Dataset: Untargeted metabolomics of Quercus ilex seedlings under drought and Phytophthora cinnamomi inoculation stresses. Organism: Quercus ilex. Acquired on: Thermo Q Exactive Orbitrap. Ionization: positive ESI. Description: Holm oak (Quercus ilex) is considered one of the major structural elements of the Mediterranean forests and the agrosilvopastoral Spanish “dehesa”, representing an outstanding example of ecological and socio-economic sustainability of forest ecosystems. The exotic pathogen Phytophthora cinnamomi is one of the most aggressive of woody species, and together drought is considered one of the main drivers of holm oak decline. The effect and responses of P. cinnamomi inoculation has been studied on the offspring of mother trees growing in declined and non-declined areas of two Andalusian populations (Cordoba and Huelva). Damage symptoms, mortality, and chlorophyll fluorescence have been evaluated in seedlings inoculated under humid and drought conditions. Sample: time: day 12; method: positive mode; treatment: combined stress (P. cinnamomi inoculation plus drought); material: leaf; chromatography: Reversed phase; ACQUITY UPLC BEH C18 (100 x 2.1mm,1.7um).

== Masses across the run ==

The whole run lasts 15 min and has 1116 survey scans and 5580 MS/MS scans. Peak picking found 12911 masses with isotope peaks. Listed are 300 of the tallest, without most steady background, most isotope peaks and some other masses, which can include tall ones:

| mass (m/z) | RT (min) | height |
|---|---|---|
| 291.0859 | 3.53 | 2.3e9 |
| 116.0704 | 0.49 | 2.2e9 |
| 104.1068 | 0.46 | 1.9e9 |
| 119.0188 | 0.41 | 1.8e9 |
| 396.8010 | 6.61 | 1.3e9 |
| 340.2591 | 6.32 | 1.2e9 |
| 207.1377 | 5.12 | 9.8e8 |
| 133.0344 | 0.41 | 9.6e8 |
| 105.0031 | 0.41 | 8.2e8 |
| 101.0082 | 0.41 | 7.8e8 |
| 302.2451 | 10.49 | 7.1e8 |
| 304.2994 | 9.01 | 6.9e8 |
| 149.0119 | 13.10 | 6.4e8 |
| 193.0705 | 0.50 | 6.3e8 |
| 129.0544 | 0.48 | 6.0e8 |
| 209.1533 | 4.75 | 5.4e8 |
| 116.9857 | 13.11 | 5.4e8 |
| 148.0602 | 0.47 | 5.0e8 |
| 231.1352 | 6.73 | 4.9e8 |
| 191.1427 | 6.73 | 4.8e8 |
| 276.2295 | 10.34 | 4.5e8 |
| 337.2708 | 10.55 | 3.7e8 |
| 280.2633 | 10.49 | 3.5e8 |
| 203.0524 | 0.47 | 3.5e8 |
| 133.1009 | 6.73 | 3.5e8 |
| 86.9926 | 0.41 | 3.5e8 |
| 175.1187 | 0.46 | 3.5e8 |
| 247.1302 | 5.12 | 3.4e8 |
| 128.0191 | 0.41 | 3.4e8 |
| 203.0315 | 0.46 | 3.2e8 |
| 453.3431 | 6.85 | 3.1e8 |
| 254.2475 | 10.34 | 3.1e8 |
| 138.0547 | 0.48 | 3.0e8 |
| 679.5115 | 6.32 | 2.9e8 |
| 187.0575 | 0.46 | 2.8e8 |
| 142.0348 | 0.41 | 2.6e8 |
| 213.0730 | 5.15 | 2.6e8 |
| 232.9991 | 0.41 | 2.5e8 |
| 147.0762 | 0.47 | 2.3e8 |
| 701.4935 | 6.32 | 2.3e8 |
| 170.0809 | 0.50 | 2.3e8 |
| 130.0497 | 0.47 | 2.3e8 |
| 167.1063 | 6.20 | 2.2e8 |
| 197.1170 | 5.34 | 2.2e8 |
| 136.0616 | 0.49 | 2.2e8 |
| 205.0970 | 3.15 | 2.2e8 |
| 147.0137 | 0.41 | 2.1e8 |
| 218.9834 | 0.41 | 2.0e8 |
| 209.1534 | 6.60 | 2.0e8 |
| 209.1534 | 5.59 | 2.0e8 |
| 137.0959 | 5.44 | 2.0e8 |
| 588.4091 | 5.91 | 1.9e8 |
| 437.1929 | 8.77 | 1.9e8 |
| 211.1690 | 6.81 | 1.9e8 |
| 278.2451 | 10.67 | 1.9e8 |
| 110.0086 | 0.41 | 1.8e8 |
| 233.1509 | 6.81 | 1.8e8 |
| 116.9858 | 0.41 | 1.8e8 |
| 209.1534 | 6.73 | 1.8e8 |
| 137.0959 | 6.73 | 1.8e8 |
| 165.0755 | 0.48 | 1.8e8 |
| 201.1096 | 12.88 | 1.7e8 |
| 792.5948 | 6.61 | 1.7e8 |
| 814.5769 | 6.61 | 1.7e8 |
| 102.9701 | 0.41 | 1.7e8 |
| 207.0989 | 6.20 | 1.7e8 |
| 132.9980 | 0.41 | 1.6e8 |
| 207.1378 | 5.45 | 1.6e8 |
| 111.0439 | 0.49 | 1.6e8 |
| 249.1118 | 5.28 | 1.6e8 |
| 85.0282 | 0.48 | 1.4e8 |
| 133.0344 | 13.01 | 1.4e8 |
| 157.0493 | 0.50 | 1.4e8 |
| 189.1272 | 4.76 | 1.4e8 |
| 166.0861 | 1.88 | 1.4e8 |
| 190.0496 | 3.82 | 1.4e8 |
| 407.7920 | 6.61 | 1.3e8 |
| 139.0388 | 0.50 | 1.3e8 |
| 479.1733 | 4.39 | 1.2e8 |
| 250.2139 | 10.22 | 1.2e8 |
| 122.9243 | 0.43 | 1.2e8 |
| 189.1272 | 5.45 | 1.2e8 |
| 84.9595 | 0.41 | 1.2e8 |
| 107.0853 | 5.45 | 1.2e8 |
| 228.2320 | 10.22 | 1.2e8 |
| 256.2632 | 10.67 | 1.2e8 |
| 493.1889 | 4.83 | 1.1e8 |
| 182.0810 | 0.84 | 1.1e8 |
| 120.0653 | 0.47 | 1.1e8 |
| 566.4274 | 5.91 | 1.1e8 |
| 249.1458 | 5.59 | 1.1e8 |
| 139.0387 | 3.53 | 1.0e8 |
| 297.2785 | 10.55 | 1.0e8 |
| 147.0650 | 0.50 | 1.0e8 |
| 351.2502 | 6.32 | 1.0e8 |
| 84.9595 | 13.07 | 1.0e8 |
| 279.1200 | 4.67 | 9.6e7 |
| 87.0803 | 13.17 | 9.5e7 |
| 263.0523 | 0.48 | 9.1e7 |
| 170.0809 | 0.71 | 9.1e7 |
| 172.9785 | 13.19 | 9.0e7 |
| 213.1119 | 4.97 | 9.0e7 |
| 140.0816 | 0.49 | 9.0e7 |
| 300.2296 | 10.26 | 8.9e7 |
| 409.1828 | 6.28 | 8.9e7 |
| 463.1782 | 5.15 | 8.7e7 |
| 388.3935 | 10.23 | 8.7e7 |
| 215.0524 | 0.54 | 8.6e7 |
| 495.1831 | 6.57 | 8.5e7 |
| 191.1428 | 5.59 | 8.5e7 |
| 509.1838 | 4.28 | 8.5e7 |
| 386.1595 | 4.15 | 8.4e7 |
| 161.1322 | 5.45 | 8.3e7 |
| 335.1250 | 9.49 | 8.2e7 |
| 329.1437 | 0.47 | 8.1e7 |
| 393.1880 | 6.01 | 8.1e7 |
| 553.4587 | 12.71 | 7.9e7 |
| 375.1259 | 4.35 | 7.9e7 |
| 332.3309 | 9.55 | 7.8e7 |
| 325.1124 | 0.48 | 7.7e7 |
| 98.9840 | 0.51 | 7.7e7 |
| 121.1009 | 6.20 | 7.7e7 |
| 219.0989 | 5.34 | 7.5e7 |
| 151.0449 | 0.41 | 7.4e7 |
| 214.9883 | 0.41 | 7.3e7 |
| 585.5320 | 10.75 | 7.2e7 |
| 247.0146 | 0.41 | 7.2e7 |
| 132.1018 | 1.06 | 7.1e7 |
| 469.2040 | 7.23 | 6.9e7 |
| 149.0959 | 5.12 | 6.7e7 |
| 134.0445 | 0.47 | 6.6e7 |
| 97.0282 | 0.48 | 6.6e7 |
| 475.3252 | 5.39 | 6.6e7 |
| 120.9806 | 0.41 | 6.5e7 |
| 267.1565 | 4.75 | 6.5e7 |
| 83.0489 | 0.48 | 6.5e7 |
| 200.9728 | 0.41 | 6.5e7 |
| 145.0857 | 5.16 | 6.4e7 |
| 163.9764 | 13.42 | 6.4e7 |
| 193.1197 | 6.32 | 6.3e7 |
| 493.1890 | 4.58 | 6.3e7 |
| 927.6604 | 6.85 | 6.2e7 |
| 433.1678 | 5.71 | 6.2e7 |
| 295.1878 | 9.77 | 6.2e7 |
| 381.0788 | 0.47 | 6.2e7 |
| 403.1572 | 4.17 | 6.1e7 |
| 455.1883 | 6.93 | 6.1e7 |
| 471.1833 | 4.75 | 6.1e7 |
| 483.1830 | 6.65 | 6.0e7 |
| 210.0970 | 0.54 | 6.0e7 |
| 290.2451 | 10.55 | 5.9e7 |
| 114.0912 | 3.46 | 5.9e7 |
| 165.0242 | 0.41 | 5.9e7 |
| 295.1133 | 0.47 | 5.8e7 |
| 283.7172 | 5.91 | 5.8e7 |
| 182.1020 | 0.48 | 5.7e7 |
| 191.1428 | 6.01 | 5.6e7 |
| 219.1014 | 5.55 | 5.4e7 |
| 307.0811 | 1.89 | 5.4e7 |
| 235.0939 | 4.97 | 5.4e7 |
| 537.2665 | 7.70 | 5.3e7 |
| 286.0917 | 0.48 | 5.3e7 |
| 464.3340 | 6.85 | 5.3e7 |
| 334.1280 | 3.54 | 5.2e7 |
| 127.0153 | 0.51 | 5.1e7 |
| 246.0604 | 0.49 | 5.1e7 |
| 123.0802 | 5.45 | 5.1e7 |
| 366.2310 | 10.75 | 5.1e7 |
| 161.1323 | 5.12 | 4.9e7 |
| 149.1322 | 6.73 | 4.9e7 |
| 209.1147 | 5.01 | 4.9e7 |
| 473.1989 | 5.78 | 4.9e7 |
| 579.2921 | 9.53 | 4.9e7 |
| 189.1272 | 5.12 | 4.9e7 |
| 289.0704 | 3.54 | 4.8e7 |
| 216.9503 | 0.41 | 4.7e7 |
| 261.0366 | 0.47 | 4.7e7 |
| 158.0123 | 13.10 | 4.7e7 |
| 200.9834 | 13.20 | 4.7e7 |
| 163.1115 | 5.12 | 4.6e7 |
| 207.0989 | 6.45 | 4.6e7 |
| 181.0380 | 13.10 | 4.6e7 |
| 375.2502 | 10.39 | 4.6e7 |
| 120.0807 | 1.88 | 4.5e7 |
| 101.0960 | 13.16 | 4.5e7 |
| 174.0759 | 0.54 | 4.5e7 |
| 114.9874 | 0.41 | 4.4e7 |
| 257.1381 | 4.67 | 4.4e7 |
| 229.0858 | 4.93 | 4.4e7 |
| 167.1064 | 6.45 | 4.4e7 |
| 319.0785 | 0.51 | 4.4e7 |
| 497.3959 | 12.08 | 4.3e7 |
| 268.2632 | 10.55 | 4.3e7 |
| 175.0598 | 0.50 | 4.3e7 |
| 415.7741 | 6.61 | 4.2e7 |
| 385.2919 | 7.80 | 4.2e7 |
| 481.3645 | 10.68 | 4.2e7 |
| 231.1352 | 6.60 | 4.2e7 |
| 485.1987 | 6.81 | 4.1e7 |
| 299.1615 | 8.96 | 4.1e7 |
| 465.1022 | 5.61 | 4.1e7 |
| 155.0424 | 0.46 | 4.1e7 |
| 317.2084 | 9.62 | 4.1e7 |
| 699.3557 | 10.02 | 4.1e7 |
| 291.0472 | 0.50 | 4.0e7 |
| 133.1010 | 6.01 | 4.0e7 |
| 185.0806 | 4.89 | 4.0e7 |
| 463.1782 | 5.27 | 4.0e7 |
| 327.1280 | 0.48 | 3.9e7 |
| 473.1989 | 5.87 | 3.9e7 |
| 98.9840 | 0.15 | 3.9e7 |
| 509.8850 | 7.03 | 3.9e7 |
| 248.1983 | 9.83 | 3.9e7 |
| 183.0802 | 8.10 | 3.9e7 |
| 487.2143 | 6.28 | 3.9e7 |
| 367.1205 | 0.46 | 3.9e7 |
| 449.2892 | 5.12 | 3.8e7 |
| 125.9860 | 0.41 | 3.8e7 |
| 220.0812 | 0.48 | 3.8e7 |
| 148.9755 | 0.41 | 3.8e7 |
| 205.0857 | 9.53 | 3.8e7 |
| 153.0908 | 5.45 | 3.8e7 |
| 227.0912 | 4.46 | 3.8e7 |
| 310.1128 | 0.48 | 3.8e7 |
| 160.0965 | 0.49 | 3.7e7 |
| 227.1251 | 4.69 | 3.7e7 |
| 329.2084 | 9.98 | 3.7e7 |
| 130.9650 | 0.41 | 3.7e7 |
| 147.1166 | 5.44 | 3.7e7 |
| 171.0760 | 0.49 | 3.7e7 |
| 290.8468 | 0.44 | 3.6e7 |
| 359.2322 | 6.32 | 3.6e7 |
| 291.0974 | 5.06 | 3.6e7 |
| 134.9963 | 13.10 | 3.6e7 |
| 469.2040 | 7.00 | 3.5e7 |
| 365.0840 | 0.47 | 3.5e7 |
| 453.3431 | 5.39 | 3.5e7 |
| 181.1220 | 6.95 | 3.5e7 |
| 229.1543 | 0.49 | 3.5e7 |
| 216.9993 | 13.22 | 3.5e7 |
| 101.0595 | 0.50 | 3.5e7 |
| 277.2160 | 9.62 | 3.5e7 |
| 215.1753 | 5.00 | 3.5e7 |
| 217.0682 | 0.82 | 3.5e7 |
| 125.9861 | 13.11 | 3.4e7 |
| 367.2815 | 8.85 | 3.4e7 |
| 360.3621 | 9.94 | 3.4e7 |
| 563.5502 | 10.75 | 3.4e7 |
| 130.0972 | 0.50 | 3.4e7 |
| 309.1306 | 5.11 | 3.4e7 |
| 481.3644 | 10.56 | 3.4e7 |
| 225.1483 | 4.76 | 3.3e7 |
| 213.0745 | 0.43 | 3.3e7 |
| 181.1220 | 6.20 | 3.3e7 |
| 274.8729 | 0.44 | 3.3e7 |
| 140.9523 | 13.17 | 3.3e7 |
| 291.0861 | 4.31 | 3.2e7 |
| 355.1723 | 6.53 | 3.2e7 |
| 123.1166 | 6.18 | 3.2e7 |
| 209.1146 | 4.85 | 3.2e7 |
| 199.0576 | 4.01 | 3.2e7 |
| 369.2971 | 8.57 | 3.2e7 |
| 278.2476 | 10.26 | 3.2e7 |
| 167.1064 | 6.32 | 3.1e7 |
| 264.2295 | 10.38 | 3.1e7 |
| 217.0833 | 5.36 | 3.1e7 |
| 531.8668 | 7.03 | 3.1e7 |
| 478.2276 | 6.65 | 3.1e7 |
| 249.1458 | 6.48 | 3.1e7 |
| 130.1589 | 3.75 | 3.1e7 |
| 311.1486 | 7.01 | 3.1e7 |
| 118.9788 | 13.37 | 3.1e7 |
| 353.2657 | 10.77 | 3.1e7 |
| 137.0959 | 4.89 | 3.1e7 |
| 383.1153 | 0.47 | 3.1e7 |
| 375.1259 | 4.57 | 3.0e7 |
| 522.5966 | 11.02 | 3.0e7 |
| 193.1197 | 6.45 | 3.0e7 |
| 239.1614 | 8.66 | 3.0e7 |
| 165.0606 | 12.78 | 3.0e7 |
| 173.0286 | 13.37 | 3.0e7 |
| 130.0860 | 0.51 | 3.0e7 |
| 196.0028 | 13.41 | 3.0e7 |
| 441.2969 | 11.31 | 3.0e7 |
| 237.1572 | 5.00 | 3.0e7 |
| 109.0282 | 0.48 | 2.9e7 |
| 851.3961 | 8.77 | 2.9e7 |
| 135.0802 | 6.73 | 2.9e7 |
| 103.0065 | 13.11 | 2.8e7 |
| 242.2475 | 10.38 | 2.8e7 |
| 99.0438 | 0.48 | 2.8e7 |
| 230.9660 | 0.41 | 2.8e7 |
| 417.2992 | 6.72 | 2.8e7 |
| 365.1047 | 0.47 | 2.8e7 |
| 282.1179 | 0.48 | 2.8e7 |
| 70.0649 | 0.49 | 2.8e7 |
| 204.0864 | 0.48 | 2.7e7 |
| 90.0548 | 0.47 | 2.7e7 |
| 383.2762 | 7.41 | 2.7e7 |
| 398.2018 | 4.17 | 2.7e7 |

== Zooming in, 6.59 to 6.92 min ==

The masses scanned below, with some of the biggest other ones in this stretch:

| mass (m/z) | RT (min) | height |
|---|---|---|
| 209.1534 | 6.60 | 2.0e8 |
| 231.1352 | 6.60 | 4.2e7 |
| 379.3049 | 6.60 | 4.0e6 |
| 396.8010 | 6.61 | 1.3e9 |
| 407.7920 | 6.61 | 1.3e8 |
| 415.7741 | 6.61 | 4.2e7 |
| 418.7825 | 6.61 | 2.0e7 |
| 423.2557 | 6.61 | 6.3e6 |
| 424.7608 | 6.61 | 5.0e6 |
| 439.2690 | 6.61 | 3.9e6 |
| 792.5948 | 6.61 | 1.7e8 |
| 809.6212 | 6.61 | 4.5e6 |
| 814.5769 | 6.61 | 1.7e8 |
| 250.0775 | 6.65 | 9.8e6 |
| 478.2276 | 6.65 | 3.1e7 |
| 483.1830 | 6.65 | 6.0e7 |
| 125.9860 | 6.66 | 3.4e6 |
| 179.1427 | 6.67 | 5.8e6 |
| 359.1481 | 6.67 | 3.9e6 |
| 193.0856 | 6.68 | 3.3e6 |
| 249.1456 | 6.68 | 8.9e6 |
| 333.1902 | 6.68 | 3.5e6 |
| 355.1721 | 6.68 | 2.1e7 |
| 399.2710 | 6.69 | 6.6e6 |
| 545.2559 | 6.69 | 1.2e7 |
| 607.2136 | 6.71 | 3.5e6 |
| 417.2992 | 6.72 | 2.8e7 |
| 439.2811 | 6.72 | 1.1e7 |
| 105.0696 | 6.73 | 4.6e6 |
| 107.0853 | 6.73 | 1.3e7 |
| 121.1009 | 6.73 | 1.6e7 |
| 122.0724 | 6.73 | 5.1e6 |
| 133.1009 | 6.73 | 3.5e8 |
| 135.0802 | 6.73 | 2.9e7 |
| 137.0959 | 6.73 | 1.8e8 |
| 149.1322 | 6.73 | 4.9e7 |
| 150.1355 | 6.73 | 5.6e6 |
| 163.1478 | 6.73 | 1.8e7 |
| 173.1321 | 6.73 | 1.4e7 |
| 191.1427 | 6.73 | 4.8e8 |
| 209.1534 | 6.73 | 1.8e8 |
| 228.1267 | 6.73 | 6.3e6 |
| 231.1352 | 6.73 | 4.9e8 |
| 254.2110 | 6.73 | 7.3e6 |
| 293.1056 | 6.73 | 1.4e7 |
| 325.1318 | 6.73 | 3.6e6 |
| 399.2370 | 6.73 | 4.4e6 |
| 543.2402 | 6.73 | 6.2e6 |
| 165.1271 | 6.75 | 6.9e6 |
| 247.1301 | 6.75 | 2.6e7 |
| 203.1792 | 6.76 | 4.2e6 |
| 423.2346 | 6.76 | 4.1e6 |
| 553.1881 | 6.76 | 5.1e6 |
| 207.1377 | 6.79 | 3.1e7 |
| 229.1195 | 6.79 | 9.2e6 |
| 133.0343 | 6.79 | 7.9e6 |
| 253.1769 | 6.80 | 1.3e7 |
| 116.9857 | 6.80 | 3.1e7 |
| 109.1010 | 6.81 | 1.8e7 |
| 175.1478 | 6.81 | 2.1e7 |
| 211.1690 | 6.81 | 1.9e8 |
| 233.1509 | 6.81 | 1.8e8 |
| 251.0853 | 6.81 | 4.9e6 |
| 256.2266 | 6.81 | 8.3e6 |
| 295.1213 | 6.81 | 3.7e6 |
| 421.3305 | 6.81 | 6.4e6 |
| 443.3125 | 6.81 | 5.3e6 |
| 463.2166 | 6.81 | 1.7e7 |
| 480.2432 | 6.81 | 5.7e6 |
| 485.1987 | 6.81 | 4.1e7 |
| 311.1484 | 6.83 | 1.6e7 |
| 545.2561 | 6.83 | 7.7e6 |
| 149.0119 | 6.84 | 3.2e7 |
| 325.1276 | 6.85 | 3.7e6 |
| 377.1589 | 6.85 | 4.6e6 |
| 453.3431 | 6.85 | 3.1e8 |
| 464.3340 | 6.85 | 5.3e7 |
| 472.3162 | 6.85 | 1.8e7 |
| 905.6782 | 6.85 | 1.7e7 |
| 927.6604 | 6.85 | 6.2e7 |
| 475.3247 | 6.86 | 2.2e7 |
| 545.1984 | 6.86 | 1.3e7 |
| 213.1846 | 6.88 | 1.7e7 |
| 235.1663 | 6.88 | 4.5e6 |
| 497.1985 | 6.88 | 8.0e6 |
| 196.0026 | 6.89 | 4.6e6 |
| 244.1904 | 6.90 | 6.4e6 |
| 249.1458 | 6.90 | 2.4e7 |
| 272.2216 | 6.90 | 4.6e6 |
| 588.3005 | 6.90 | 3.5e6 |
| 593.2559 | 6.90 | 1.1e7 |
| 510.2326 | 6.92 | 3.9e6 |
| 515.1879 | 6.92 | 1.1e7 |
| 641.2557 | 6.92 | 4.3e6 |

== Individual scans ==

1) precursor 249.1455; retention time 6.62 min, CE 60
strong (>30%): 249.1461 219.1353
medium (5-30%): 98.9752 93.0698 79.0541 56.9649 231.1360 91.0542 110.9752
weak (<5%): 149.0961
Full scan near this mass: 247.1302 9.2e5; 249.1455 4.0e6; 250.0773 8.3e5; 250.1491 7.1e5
Likely formula C13H22O3 ([M+Na]+, ion C13H22NaO3+). This ion alone may not settle the call.
Peak assignments:
  79.0541 C6H7+
  91.0542 C7H7+
  93.0698 C7H9+
  149.0961 C10H13O+
  219.1353 C12H20NaO2+ loss of CH2O
  231.1360 C13H20NaO2+ loss of H2O
  249.1461 C13H22NaO3+ precursor

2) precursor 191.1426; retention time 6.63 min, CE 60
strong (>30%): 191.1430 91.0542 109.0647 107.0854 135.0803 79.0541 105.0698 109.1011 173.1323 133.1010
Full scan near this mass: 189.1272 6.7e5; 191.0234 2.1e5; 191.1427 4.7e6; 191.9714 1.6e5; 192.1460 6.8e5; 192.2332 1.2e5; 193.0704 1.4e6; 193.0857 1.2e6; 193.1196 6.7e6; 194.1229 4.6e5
The ion is C13H19O+.
Peak assignments:
  79.0541 C6H7+
  91.0542 C7H7+
  105.0698 C8H9+ loss of C5H10O
  107.0854 C8H11+ loss of C5H8O
  109.0647 C7H9O+ loss of C6H10
  109.1011 C8H13+ loss of C5H6O
  133.1010 C10H13+ loss of C3H6O
  135.0803 C9H11O+ loss of C4H8
  173.1323 C13H17+ loss of H2O
  191.1430 C13H19O+ precursor

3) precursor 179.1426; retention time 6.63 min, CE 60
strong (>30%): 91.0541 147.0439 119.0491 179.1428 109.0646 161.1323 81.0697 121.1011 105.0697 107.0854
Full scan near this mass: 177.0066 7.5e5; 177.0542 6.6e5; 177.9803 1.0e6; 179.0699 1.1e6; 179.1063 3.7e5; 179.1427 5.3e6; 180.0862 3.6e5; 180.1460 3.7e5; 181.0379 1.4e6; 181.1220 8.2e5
The ion is C12H19O+.
Peak assignments:
  81.0697 C6H9+ loss of C6H10O
  91.0541 C7H7+ loss of C5H12O
  105.0697 C8H9+ loss of C4H10O
  107.0854 C8H11+ loss of C4H8O
  109.0646 C7H9O+ loss of C5H10
  121.1011 C9H13+ loss of C3H6O
  161.1323 C12H17+ loss of H2O
  179.1428 C12H19O+ precursor

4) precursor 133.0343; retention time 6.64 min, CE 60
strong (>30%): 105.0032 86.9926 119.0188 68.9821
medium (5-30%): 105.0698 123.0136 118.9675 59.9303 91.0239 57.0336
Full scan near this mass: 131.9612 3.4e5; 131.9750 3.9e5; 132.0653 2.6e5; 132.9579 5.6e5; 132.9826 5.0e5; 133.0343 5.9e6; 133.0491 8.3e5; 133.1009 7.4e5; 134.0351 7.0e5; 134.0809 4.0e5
Probably not a sample metabolite as such: magnesium adduct ion, MgC3H9O4+.

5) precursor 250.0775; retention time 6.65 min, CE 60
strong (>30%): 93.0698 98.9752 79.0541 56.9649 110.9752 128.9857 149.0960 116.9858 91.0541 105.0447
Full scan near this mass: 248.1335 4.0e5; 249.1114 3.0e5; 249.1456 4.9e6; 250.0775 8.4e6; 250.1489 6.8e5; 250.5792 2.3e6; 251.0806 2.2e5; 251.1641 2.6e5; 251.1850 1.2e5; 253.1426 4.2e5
Likely multiply charged ion. This ion alone may not settle the call.

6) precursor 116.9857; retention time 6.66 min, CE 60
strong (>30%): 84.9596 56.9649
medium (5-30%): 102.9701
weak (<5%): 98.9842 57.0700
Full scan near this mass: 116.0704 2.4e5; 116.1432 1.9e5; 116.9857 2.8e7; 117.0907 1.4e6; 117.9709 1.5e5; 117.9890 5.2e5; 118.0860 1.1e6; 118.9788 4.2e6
Likely inorganic or metal-containing ion.

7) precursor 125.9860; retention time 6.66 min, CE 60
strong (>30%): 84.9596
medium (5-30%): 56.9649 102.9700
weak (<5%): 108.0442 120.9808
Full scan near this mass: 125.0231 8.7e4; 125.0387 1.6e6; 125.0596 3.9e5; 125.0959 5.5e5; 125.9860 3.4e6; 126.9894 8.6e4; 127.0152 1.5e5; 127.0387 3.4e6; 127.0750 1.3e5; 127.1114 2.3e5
Probably not a sample metabolite as such: calcium adduct ion, CaC3H4NO2+.

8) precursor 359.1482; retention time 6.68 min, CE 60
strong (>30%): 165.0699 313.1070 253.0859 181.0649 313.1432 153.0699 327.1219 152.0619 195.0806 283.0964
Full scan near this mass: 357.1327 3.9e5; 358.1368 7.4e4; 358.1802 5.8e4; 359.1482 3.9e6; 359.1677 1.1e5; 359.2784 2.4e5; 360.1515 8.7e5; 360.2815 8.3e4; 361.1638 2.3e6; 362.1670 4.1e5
[M+H]+ of C20H22O6; a weak lead is COc1cc(-c2cc3cc(CCCO)cc(OC)c3o2)cc(OC)c1O or something close to it.
Peak assignments:
  152.0619 C12H8+•
  153.0699 C12H9+
  165.0699 C13H9+
  181.0649 C13H9O+
  195.0806 C14H11O+
  253.0859 C16H13O3+
  283.0964 C17H15O4+ loss of C3H8O2
  313.1070 C18H17O5+ loss of C2H6O
  313.1432 C19H21O4+ loss of CH2O2
  327.1219 C19H19O5+ loss of CH4O
Chance of each structure for C20H22O6 [M+H]+:
  COc1cc(-c2cc3cc(CCCO)cc(OC)c3o2)cc(OC)c1O 0.41
  none of these 0.59

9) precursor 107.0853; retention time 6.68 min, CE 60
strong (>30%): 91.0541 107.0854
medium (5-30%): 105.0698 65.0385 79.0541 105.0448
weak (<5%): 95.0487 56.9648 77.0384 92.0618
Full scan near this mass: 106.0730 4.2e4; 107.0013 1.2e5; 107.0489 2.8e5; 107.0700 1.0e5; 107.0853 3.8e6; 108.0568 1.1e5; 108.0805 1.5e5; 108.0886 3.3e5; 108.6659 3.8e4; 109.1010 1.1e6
The ion is C8H11+.
Peak assignments:
  65.0385 C5H5+ loss of C3H6
  79.0541 C6H7+ loss of C2H4
  91.0541 C7H7+ loss of CH4
  107.0854 C8H11+ precursor

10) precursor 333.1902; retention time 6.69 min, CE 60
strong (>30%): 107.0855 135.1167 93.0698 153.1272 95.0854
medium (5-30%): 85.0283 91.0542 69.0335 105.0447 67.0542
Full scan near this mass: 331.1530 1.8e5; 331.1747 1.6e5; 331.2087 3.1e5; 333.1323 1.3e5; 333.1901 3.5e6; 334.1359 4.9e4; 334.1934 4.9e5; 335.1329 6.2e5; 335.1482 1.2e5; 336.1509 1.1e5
Likely formula C16H28O7 ([M+H]+, ion C16H29O7+). Likely class: Prenol lipids.
Peak assignments:
  67.0542 C5H7+
  69.0335 C4H5O+
  85.0283 C4H5O2+
  91.0542 C7H7+
  93.0698 C7H9+
  95.0854 C7H11+
  107.0855 C8H11+
  135.1167 C10H15+
  153.1272 C10H17O+

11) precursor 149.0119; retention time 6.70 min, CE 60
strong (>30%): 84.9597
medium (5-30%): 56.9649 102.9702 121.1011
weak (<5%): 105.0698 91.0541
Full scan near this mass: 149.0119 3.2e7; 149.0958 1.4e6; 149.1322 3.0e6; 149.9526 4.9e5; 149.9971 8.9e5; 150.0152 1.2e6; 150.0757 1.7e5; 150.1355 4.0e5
Probably not a sample metabolite as such: calcium adduct ion, CaC3H9O4+.

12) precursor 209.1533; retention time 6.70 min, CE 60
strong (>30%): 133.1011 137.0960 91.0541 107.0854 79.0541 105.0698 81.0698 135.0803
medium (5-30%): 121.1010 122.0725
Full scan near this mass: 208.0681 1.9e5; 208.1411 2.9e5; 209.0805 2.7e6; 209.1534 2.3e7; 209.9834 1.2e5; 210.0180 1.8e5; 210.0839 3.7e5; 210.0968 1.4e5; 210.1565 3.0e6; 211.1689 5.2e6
The ion is C13H21O2+.
Peak assignments:
  79.0541 C6H7+
  81.0698 C6H9+
  91.0541 C7H7+
  105.0698 C8H9+
  107.0854 C8H11+
  121.1010 C9H13+ loss of C4H8O2
  122.0725 C8H10O+•
  133.1011 C10H13+ loss of C3H8O2
  135.0803 C9H11O+ loss of C4H10O
  137.0960 C9H13O+ loss of C4H8O

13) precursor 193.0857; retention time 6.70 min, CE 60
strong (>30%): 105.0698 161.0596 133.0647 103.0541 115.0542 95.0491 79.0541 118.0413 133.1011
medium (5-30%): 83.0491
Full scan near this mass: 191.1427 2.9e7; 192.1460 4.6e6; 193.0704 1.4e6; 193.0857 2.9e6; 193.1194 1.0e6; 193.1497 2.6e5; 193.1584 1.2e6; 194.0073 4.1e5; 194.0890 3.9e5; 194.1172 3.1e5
[M+H-H2O]+ of C11H14O4, probably Sinapyl alcohol, COc1cc(C=CCO)cc(OC)c1O. The spectrum may be mixed.
Peak assignments:
  79.0541 C6H7+
  83.0491 C5H7O+
  95.0491 C6H7O+ loss of C5H6O2
  103.0541 C8H7+ loss of C3H6O3
  105.0698 C8H9+ loss of C3H4O3
  115.0542 C9H7+ loss of C2H6O3
  118.0413 C8H6O+•
  133.0647 C9H9O+ loss of C2H4O2
  161.0596 C10H9O2+ loss of CH4O
Chance of each structure for C11H14O4 [M+H-H2O]+:
  Sinapyl alcohol, COc1cc(C=CCO)cc(OC)c1O 0.80
  none of these 0.20

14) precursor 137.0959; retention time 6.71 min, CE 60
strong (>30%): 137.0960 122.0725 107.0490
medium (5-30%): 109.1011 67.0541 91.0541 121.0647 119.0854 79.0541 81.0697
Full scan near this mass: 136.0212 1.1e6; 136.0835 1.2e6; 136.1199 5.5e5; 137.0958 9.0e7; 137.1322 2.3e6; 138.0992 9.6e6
Appears at about the same time as scan 12, whose fragments include this mass, so it may be a piece broken off in the ion source. From this scan alone: The ion is C9H13O+.
Peak assignments:
  67.0541 C5H7+ loss of C4H6O
  79.0541 C6H7+ loss of C3H6O
  81.0697 C6H9+ loss of C3H4O
  91.0541 C7H7+ loss of C2H6O
  107.0490 C7H7O+ loss of C2H6
  109.1011 C8H13+ loss of CO
  119.0854 C9H11+ loss of H2O
  121.0647 C8H9O+ loss of CH4
  122.0725 C8H10O+•
  137.0960 C9H13O+ precursor

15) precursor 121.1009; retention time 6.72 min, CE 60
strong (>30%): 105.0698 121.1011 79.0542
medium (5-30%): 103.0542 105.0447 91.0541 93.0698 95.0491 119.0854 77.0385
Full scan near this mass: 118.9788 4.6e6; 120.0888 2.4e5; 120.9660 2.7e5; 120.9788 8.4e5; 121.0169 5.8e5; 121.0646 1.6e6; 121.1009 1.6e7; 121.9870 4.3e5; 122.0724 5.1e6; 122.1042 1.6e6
The ion is C9H13+.
Peak assignments:
  77.0385 C6H5+ loss of C3H8
  79.0542 C6H7+ loss of C3H6
  91.0541 C7H7+ loss of C2H6
  93.0698 C7H9+ loss of C2H4
  105.0698 C8H9+ loss of CH4
  121.1011 C9H13+ precursor
Chance of each structure for C9H14O [M+H-H2O]+:
  2,4,6-trimethylcyclohexa-2,4-dien-1-ol, CC1=CC(C)C(O)C(C)=C1 0.05
  4,6,6-trimethylcyclohexa-2,4-dien-1-ol, CC1=CC(C)(C)C(O)C=C1 0.05
  1,4,6-trimethylcyclohexa-2,4-dien-1-ol, CC1=CC(C)C(C)(O)C=C1 0.05
  1,2,3,4-tetramethylcyclopenta-2,4-dien-1-ol, CC1=CC(C)(O)C(C)=C1C 0.03
  none of these 0.82

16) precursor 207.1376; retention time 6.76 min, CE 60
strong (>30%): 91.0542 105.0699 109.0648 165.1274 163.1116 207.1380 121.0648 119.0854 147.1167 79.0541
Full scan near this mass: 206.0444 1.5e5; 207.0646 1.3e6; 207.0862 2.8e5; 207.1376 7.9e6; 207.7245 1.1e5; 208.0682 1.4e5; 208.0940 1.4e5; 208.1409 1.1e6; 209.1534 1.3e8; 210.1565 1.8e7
The ion is C13H19O2+.
Peak assignments:
  79.0541 C6H7+
  91.0542 C7H7+
  105.0699 C8H9+
  109.0648 C7H9O+ loss of C6H10O
  119.0854 C9H11+ loss of C4H8O2
  121.0648 C8H9O+ loss of C5H10O
  147.1167 C11H15+ loss of C2H4O2
  163.1116 C11H15O+ loss of C2H4O
  165.1274 C11H17O+ loss of C2H2O
  207.1380 C13H19O2+ precursor

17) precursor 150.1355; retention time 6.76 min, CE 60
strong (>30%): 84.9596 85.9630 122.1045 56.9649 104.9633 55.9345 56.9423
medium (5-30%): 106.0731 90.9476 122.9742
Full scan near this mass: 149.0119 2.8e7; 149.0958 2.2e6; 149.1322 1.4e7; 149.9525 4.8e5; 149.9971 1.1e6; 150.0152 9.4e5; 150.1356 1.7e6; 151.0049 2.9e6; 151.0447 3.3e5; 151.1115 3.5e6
Tentative composition C11H17+. What was isolated is the M+1 isotope of that ion. The spectrum may be mixed.

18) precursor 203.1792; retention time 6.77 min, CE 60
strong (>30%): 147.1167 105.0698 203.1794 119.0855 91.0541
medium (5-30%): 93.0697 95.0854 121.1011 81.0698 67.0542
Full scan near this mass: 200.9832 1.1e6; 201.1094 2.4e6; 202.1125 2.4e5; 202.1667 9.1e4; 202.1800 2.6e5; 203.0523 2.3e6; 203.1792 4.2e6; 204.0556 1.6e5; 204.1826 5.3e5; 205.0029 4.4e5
The ion is C15H23+.
Peak assignments:
  67.0542 C5H7+
  81.0698 C6H9+
  91.0541 C7H7+
  93.0697 C7H9+
  95.0854 C7H11+
  105.0698 C8H9+ loss of C7H14
  119.0855 C9H11+ loss of C6H12
  121.1011 C9H13+ loss of C6H10
  147.1167 C11H15+ loss of C4H8
  203.1794 C15H23+ precursor

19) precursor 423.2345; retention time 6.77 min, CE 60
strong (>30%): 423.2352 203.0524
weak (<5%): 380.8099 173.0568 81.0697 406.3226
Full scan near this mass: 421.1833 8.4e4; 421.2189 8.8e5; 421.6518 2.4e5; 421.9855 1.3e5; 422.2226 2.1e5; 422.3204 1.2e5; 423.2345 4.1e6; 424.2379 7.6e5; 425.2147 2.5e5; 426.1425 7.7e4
Tentative composition C21H36NaO7+. Likely class: Prenol lipids.
Peak assignments:
  81.0697 C6H9+
  173.0568 C9H10NaO2+
  203.0524 C6H12NaO6+
  423.2352 C21H36NaO7+ precursor
Chance of each structure for C21H36O7 [M+Na]+:
  CC(C)=C1CCC2(C)C(O)CCC(C)(OC3OC(CO)C(O)C(O)C3O)C2C1 0.12
  Atractyloside C, C=C1CC(O)CC2(C)CCC(C(C)(C)OC3OC(CO)C(O)C(O)C3O)CC12 0.04
  C=C1CCC(O)C2(C)CCC(C(C)(C)OC3OC(CO)C(O)C(O)C3O)CC12 0.04
  none of these 0.80

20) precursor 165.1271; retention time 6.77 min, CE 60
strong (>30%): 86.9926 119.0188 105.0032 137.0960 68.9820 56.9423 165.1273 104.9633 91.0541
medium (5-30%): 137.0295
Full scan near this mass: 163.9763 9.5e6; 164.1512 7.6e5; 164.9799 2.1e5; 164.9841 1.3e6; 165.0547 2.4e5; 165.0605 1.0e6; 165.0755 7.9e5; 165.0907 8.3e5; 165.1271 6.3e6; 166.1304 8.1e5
The ion is C11H17O+. This ion alone may not settle the call. Much of the strong signal is not assigned to this ion.

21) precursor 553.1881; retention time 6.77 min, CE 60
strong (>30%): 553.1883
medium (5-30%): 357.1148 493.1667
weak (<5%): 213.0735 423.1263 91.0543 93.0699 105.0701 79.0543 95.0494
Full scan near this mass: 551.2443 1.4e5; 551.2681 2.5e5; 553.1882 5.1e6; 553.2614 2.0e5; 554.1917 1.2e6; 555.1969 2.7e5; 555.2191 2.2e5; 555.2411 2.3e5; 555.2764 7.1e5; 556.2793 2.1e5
Tentative composition C24H34NaO13+.
Peak assignments:
  79.0543 C6H7+
  91.0543 C7H7+
  93.0699 C7H9+
  95.0494 C6H7O+
  105.0701 C8H9+
  213.0735 C8H14NaO5+
  357.1148 C14H22NaO9+
  423.1263 C18H24NaO10+
  493.1667 C22H30NaO11+ loss of C2H4O2
  553.1883 C24H34NaO13+ precursor

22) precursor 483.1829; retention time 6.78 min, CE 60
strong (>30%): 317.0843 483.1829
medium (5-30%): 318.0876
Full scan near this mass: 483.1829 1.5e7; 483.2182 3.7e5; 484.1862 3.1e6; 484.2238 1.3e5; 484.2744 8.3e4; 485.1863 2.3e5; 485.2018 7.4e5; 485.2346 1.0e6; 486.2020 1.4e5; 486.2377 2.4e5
Likely formula C21H32O11 ([M+Na]+, ion C21H32NaO11+).
Peak assignments:
  317.0843 C11H18NaO9+
  483.1829 C21H32NaO11+ precursor
Chance of each structure for C21H32O11 [M+Na]+:
  C=C(C)C1CC=C(C(=O)OC2OC(COC3OCC(O)C(O)C3O)C(O)C(O)C2O)CC1 0.16
  CC1(C)C2CC=C(C(=O)OC3OC(COC4OCC(O)C(O)C4O)C(O)C(O)C3O)C1C2 0.04
  none of these 0.80

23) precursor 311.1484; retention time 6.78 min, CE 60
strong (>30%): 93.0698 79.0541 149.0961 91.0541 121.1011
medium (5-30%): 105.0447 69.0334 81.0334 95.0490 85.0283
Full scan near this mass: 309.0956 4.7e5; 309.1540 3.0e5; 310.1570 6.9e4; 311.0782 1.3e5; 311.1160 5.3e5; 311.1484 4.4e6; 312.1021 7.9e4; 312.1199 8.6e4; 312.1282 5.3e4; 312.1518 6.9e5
The ion is C16H23O6+.
Peak assignments:
  69.0334 C4H5O+
  79.0541 C6H7+
  81.0334 C5H5O+
  85.0283 C4H5O2+
  91.0541 C7H7+
  93.0698 C7H9+
  95.0490 C6H7O+
  121.1011 C9H13+
  149.0961 C10H13O+

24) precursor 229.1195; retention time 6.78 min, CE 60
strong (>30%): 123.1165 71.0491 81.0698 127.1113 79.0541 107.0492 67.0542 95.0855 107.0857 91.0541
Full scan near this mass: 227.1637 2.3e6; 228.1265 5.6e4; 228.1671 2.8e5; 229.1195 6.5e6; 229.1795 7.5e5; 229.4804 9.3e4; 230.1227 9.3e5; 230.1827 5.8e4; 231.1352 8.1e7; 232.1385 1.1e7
The ion is C13H18NaO2+. This ion alone may not settle the call.
Peak assignments:
  67.0542 C5H7+
  71.0491 C4H7O+
  79.0541 C6H7+
  81.0698 C6H9+
  91.0541 C7H7+
  95.0855 C7H11+
  107.0492 C7H7O+
  107.0857 C8H11+
  123.1165 C9H15+
  127.1113 C8H15O+

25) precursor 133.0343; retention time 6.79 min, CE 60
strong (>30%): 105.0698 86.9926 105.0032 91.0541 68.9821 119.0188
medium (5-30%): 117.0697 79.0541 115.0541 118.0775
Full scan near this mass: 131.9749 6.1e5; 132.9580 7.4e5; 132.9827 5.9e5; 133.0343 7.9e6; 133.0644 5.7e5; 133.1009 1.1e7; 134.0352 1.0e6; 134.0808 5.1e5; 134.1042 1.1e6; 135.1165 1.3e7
Probably not a sample metabolite as such: magnesium adduct ion, MgC3H9O4+. The spectrum may be mixed.

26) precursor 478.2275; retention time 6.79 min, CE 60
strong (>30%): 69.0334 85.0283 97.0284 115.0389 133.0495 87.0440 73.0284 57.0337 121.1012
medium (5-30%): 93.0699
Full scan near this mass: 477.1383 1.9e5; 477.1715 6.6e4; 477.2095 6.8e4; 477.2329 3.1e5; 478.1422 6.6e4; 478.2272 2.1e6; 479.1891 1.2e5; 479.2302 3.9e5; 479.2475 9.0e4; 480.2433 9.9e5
Appears at about the same time as scan 22, and the two masses fit one molecule, C21H32O11, as [M+Na]+ there and [M+NH4]+ here. The ion is then C21H36NO11+.
Peak assignments:
  57.0337 C3H5O+
  69.0334 C4H5O+
  73.0284 C3H5O2+
  85.0283 C4H5O2+
  87.0440 C4H7O2+
  93.0699 C7H9+
  97.0284 C5H5O2+
  115.0389 C5H7O3+
  121.1012 C9H13+
  133.0495 C5H9O4+
Chance of each structure for C21H32O11 [M+NH4]+:
  CC1(C)C2CC=C(C(=O)OC3OC(COC4OCC(O)C(O)C4O)C(O)C(O)C3O)C1C2 0.21
  C=C(C)C1CC=C(C(=O)OC2OC(COC3OCC(O)C(O)C3O)C(O)C(O)C2O)CC1 0.09
  none of these 0.70

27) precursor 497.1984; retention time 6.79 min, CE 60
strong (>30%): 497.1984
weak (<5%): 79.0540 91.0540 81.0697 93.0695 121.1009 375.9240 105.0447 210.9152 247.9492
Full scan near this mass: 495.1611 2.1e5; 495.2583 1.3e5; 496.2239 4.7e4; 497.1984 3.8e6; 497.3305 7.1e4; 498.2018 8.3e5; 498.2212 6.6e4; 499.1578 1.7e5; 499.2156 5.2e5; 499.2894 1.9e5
Likely formula C22H34O11 ([M+Na]+, ion C22H34NaO11+). This scan alone may not settle the call.
Peak assignments:
  79.0540 C6H7+
  81.0697 C6H9+
  91.0540 C7H7+
  93.0695 C7H9+
  121.1009 C9H13+
  497.1984 C22H34NaO11+ precursor
Chance of each structure for C22H34O11 [M+Na]+:
  Cc1cc(OC2OC(COC3OC(C)C(O)C(O)C3O)C(O)C(O)C2O)c(C(C)C)cc1O (in silico) 0.07
  Cc1cc(OC2OC(CO)C(O)C(O)C2OC2OC(C)C(O)C(O)C2O)c(C(C)C)cc1O 0.05
  none of these 0.88

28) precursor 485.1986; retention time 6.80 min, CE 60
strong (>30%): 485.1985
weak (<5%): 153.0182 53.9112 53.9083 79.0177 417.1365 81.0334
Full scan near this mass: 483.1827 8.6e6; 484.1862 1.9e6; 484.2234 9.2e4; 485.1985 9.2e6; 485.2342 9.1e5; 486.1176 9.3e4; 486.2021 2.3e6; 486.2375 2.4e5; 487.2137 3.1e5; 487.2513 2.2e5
The ion is C21H34NaO11+. This ion alone may not settle the call.
Peak assignments:
  79.0177 C5H3O+
  81.0334 C5H5O+
  153.0182 C7H5O4+
  417.1365 C16H26NaO11+ loss of C5H8
  485.1985 C21H34NaO11+ precursor

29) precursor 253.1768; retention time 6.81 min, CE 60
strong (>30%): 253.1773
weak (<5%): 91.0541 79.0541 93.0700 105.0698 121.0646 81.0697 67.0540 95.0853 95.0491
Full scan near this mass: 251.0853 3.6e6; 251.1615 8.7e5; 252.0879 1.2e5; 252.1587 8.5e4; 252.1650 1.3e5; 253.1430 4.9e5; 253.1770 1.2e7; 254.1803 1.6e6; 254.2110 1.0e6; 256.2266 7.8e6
C11H21N6O+ fits the precursor's mass; [M+H]+ of C11H20N6O. Structure not assigned.
Peak assignments:
  67.0540 C5H7+
  79.0541 C6H7+
  81.0697 C6H9+
  91.0541 C7H7+
  93.0700 C7H9+
  95.0491 C6H7O+
  95.0853 C7H11+
  253.1773 C11H21N6O+ precursor

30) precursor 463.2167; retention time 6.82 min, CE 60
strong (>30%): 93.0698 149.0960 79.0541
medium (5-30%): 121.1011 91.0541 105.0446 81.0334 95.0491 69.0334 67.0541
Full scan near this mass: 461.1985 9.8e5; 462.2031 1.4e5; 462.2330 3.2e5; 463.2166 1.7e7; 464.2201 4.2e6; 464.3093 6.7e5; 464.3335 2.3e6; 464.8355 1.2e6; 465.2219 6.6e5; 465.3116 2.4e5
Comes out with scan 28, and together they fit one molecule, C21H34O11, as [M+Na]+ there and [M+H]+ here. So this ion is probably C21H35O11+.
Peak assignments:
  67.0541 C5H7+
  69.0334 C4H5O+
  79.0541 C6H7+
  81.0334 C5H5O+
  91.0541 C7H7+
  93.0698 C7H9+
  95.0491 C6H7O+
  121.1011 C9H13+
  149.0960 C10H13O+

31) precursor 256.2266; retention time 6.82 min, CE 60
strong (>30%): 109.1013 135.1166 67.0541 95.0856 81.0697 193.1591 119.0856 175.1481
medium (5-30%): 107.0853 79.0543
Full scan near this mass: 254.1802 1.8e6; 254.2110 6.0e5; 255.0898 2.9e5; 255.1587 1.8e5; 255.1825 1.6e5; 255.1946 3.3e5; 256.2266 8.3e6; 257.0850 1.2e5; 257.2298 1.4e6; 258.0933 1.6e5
The ion is C15H30NO2+.
Peak assignments:
  67.0541 C5H7+
  79.0543 C6H7+
  81.0697 C6H9+
  95.0856 C7H11+
  107.0853 C8H11+
  109.1013 C8H13+
  119.0856 C9H11+
  135.1166 C10H15+
  175.1481 C13H19+
  193.1591 C13H21O+

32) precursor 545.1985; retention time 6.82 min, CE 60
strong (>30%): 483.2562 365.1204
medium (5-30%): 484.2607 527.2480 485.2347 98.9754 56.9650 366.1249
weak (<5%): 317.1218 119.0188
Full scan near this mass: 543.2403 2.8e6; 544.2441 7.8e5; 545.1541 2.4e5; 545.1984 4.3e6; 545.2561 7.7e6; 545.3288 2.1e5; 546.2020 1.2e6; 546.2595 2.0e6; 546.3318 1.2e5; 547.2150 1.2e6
Tentative composition C26H34NaO11+. This scan alone may not settle the call. The spectrum may be mixed.

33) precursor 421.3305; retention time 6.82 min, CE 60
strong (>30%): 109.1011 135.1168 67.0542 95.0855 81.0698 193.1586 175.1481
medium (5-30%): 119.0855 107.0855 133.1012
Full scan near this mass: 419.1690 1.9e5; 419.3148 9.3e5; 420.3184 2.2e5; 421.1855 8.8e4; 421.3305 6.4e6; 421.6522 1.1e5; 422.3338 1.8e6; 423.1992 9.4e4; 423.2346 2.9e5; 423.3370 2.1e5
The ion is C26H45O4+.
Peak assignments:
  67.0542 C5H7+
  81.0698 C6H9+
  95.0855 C7H11+
  107.0855 C8H11+
  109.1011 C8H13+
  119.0855 C9H11+
  133.1012 C10H13+
  135.1168 C10H15+
  175.1481 C13H19+
  193.1586 C13H21O+

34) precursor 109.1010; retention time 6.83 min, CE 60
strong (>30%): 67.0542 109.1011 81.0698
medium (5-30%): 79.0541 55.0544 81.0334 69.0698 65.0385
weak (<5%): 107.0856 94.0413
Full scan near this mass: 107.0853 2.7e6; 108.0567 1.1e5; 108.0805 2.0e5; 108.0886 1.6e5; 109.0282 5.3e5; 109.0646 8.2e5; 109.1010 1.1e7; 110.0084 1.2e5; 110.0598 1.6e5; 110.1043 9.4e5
The ion is C8H13+. Possibly formed in the source.
Peak assignments:
  55.0544 C4H7+ loss of C4H6
  65.0385 C5H5+ loss of C3H8
  67.0542 C5H7+ loss of C3H6
  69.0698 C5H9+ loss of C3H4
  79.0541 C6H7+ loss of C2H6
  81.0698 C6H9+ loss of C2H4
  109.1011 C8H13+ precursor

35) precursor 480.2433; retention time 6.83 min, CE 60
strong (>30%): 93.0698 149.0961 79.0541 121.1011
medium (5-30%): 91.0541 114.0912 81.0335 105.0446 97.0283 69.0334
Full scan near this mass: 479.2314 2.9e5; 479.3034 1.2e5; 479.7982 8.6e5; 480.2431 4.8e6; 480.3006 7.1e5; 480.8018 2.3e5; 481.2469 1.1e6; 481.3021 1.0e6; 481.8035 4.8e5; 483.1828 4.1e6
Comes out with scan 28, and together they fit one molecule, C21H34O11, as [M+Na]+ there and [M+NH4]+ here. So this ion is probably C21H38NO11+.
Peak assignments:
  69.0334 C4H5O+
  79.0541 C6H7+
  81.0335 C5H5O+
  91.0541 C7H7+
  93.0698 C7H9+
  97.0283 C5H5O2+
  121.1011 C9H13+
  149.0961 C10H13O+

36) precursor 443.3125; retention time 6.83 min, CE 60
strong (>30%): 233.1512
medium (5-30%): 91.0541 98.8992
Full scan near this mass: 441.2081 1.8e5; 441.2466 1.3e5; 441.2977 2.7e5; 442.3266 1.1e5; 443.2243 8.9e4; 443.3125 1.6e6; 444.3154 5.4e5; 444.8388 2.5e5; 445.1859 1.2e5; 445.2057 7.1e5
Tentative composition C26H44NaO4+.
Peak assignments:
  91.0541 C7H7+
  233.1512 C13H22NaO2+

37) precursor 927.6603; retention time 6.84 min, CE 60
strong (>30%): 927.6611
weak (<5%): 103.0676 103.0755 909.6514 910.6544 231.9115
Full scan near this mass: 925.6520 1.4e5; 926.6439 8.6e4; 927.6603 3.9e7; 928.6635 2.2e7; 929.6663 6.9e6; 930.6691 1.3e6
Neutral losses: H2O to 909.6514. Fragments with one fitting formula: 103.0755 C5H11O2+. No confident formula. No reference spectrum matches.

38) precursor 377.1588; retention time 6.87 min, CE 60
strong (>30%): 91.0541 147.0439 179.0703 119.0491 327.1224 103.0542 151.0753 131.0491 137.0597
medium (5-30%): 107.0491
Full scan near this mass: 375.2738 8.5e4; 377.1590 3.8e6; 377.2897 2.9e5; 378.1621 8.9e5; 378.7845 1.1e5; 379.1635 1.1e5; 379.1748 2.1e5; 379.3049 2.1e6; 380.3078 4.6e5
The ion is C20H25O7+.
Peak assignments:
  91.0541 C7H7+
  103.0542 C8H7+
  107.0491 C7H7O+
  119.0491 C8H7O+
  131.0491 C9H7O+
  137.0597 C8H9O2+
  147.0439 C9H7O2+
  151.0753 C9H11O2+
  179.0703 C10H11O3+
  327.1224 C19H19O5+

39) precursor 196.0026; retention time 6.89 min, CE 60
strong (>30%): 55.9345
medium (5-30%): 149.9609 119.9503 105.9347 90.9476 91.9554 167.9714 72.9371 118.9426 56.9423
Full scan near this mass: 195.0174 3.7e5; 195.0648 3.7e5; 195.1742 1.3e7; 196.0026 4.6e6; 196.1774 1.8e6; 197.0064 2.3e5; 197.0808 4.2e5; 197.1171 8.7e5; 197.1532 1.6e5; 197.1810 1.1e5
Likely inorganic or metal-containing ion.

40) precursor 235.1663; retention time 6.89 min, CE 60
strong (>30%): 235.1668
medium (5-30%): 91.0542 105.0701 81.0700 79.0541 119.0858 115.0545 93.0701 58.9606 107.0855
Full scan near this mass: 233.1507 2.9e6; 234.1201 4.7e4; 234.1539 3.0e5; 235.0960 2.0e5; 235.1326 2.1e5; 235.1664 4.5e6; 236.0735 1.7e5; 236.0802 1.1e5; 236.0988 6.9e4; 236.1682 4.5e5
Likely formula C13H24O2 ([M+Na]+, ion C13H24NaO2+). This ion alone may not settle the call.
Peak assignments:
  79.0541 C6H7+
  81.0700 C6H9+
  91.0542 C7H7+
  93.0701 C7H9+
  105.0701 C8H9+
  107.0855 C8H11+
  119.0858 C9H11+
  235.1668 C13H24NaO2+ precursor

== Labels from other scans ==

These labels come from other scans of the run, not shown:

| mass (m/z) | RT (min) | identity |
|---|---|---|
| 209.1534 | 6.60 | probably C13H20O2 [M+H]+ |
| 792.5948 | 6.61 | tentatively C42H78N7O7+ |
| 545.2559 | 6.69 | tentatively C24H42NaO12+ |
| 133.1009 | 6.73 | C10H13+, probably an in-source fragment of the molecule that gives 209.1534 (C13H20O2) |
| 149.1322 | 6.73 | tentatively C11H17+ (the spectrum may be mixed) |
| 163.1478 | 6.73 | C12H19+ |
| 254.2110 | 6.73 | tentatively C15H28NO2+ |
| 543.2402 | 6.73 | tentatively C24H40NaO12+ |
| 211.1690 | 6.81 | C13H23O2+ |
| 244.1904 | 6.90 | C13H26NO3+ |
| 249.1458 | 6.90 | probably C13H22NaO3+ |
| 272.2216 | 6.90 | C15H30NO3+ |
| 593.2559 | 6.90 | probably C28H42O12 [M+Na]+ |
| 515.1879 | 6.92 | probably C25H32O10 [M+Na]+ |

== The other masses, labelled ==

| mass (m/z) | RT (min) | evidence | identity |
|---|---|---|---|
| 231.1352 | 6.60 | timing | probably [M+Na]+ of the molecule that gives 209.1534 (C13H20O2) |
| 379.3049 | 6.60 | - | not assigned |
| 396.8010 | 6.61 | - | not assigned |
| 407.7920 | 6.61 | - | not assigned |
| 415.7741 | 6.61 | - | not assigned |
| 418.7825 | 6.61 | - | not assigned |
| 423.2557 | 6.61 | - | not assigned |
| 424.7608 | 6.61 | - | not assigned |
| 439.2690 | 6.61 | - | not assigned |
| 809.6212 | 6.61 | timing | probably [M+NH4]+ of the molecule that gives 792.5948 (tentatively C42H77N7O7) |
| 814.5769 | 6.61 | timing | probably [M+Na]+ of the molecule that gives 792.5948 (tentatively C42H77N7O7) |
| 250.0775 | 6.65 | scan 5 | probably a multiply charged ion |
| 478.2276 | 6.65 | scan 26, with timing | probably [M+NH4]+ of the molecule that gives 483.1830 (C21H32O11) |
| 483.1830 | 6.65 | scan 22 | probably C21H32O11 [M+Na]+ |
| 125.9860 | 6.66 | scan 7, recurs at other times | probably a calcium adduct ion (perhaps background, or a peak's tail) |
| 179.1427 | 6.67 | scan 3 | C12H19O+ |
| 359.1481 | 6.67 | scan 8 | tentatively COc1cc(-c2cc3cc(CCCO)cc(OC)c3o2)cc(OC)c1O or an isomer, C20H22O6 [M+H]+ |
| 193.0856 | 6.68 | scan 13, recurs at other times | likely Sinapyl alcohol, C11H14O4 [M+H-H2O]+ (the spectrum may be mixed) (perhaps background, or a peak's tail) |
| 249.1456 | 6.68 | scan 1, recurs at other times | probably C13H22O3 [M+Na]+ (perhaps background, or a peak's tail) |
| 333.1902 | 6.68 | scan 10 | probably C16H28O7 [M+H]+ |
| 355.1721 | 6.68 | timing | probably [M+Na]+ of the molecule that gives 333.1902 (C16H28O7) |
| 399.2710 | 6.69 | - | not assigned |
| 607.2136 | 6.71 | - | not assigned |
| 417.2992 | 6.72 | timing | probably [2M+H]+ of the molecule that gives 209.1534 (C13H20O2) |
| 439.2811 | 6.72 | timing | probably [2M+Na]+ of the molecule that gives 209.1534 (C13H20O2) |
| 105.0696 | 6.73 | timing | probably an in-source fragment of the molecule that gives 209.1534 (C13H20O2) |
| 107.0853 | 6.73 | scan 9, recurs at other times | C8H11+ (perhaps background, or a peak's tail) |
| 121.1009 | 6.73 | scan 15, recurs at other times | C9H13+ (perhaps background, or a peak's tail) |
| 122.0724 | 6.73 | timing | probably an in-source fragment of the molecule that gives 209.1534 (C13H20O2) |
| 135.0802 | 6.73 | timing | probably an in-source fragment of the molecule that gives 209.1534 (C13H20O2) |
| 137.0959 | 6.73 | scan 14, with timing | C9H13O+, probably an in-source fragment of the molecule that gives 209.1534 (C13H20O2) |
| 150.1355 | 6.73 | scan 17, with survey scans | probably an isotope peak of 149.1322 |
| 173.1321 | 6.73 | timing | probably [M+H-2H2O]+ of the molecule that gives 209.1534 (C13H20O2) |
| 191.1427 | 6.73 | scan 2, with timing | probably [M+H-H2O]+ of the molecule that gives 209.1534 (C13H20O2) |
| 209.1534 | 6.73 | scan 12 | C13H21O2+, which with 231.1352, 191.1427, 173.1321, 417.2992, 439.2811, 105.0696, 122.0724, 133.1009, 135.0802 and 137.0959 fits [M+H]+ of C13H20O2 |
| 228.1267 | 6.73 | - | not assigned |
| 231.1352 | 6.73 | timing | probably [M+Na]+ of the molecule that gives 209.1534 (C13H20O2) |
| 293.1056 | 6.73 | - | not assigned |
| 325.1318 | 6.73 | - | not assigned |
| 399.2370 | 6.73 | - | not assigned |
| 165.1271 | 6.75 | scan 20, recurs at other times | probably C11H17O+ (the spectrum may be mixed) (perhaps background, or a peak's tail) |
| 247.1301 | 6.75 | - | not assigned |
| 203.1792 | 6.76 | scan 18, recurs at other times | C15H23+ (perhaps background, or a peak's tail) |
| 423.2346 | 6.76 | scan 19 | tentatively C21H36NaO7+ |
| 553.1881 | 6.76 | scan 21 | tentatively C24H34NaO13+ |
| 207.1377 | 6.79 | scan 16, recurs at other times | C13H19O2+ (perhaps background, or a peak's tail) |
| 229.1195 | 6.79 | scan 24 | probably C13H18NaO2+ |
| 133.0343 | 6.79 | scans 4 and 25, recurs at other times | probably a magnesium adduct ion (perhaps background, or a peak's tail) |
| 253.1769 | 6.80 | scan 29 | probably C11H20N6O [M+H]+ |
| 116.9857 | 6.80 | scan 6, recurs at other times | probably an inorganic or metal-containing ion (perhaps background, or a peak's tail) |
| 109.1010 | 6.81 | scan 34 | C8H13+ |
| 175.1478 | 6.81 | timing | probably [M+H-2H2O]+ of the molecule that gives 211.1690 (C13H22O2) |
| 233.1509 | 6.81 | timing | probably [M+Na]+ of the molecule that gives 211.1690 (C13H22O2) |
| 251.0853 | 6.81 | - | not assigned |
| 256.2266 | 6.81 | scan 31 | C15H30NO2+ |
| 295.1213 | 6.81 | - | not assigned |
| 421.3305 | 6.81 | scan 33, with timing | probably [2M+H]+ of the molecule that gives 211.1690 (C13H22O2) |
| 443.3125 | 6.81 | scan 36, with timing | probably [2M+Na]+ of the molecule that gives 211.1690 (C13H22O2) |
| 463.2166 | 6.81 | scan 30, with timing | probably [M+H]+ of the molecule that gives 485.1987 (C21H34O11) |
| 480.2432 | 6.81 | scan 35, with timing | probably [M+NH4]+ of the molecule that gives 485.1987 (C21H34O11) |
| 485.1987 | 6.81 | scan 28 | probably C21H34NaO11+, which with 463.2166 and 480.2432 fits [M+Na]+ of C21H34O11 |
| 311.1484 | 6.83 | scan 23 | C16H23O6+ |
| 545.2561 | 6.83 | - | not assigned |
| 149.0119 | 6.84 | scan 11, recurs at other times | probably a calcium adduct ion (perhaps background, or a peak's tail) |
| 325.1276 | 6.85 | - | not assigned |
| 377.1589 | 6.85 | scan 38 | C20H25O7+ |
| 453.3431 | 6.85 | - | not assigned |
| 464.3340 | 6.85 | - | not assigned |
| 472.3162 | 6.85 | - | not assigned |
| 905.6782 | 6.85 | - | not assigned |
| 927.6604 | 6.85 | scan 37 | not assigned |
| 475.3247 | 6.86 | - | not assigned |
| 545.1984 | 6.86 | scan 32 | tentatively C26H34NaO11+ (the spectrum may be mixed) |
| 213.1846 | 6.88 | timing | probably [M+H]+ of the molecule that gives 235.1663 (C13H24O2) |
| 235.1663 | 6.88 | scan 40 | probably C13H24O2 [M+Na]+ |
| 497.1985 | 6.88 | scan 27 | probably C22H34O11 [M+Na]+ |
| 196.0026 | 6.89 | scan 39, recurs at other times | probably an inorganic or metal-containing ion (perhaps background, or a peak's tail) |
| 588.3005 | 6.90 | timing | probably [M+NH4]+ of the molecule that gives 593.2559 (C28H42O12) |
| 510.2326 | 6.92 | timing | probably [M+NH4]+ of the molecule that gives 515.1879 (C25H32O10) |
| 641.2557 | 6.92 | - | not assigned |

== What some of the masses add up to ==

- At 6.60 min, 2 masses probably come from one molecule, C13H20O2: 209.1534 [M+H]+ and 231.1352 [M+Na]+.
- At 6.61 min, 3 masses probably come from one molecule, C42H77N7O7: 792.5948 [M+H]+, 814.5769 [M+Na]+ and 809.6212 [M+NH4]+.
- At 6.65 min, 2 masses probably come from one molecule, C21H32O11: 483.1830 [M+Na]+ and 478.2276 [M+NH4]+.
- At 6.68 min, 2 masses probably come from one molecule, C16H28O7: 333.1902 [M+H]+ and 355.1721 [M+Na]+.
- At 6.73 min, 11 masses probably come from one molecule, C13H20O2: 209.1534 [M+H]+, 231.1352 [M+Na]+, 191.1427 [M+H-H2O]+, 173.1321 [M+H-2H2O]+, 417.2992 [2M+H]+, 439.2811 [2M+Na]+, 105.0696 fragment, 122.0724 fragment, 133.1009 fragment, 135.0802 fragment and 137.0959 fragment.
- At 6.81 min, 3 masses probably come from one molecule, C21H34O11: 485.1987 [M+Na]+, 463.2166 [M+H]+ and 480.2432 [M+NH4]+.
- At 6.81 min, 5 masses probably come from one molecule, C13H22O2: 211.1690 [M+H]+, 233.1509 [M+Na]+, 175.1478 [M+H-2H2O]+, 421.3305 [2M+H]+ and 443.3125 [2M+Na]+.
- At 6.88 min, 2 masses probably come from one molecule, C13H24O2: 235.1663 [M+Na]+ and 213.1846 [M+H]+.
- At 6.90 min, 2 masses probably come from one molecule, C28H42O12: 593.2559 [M+Na]+ and 588.3005 [M+NH4]+.
- At 6.92 min, 2 masses probably come from one molecule, C25H32O10: 515.1879 [M+Na]+ and 510.2326 [M+NH4]+.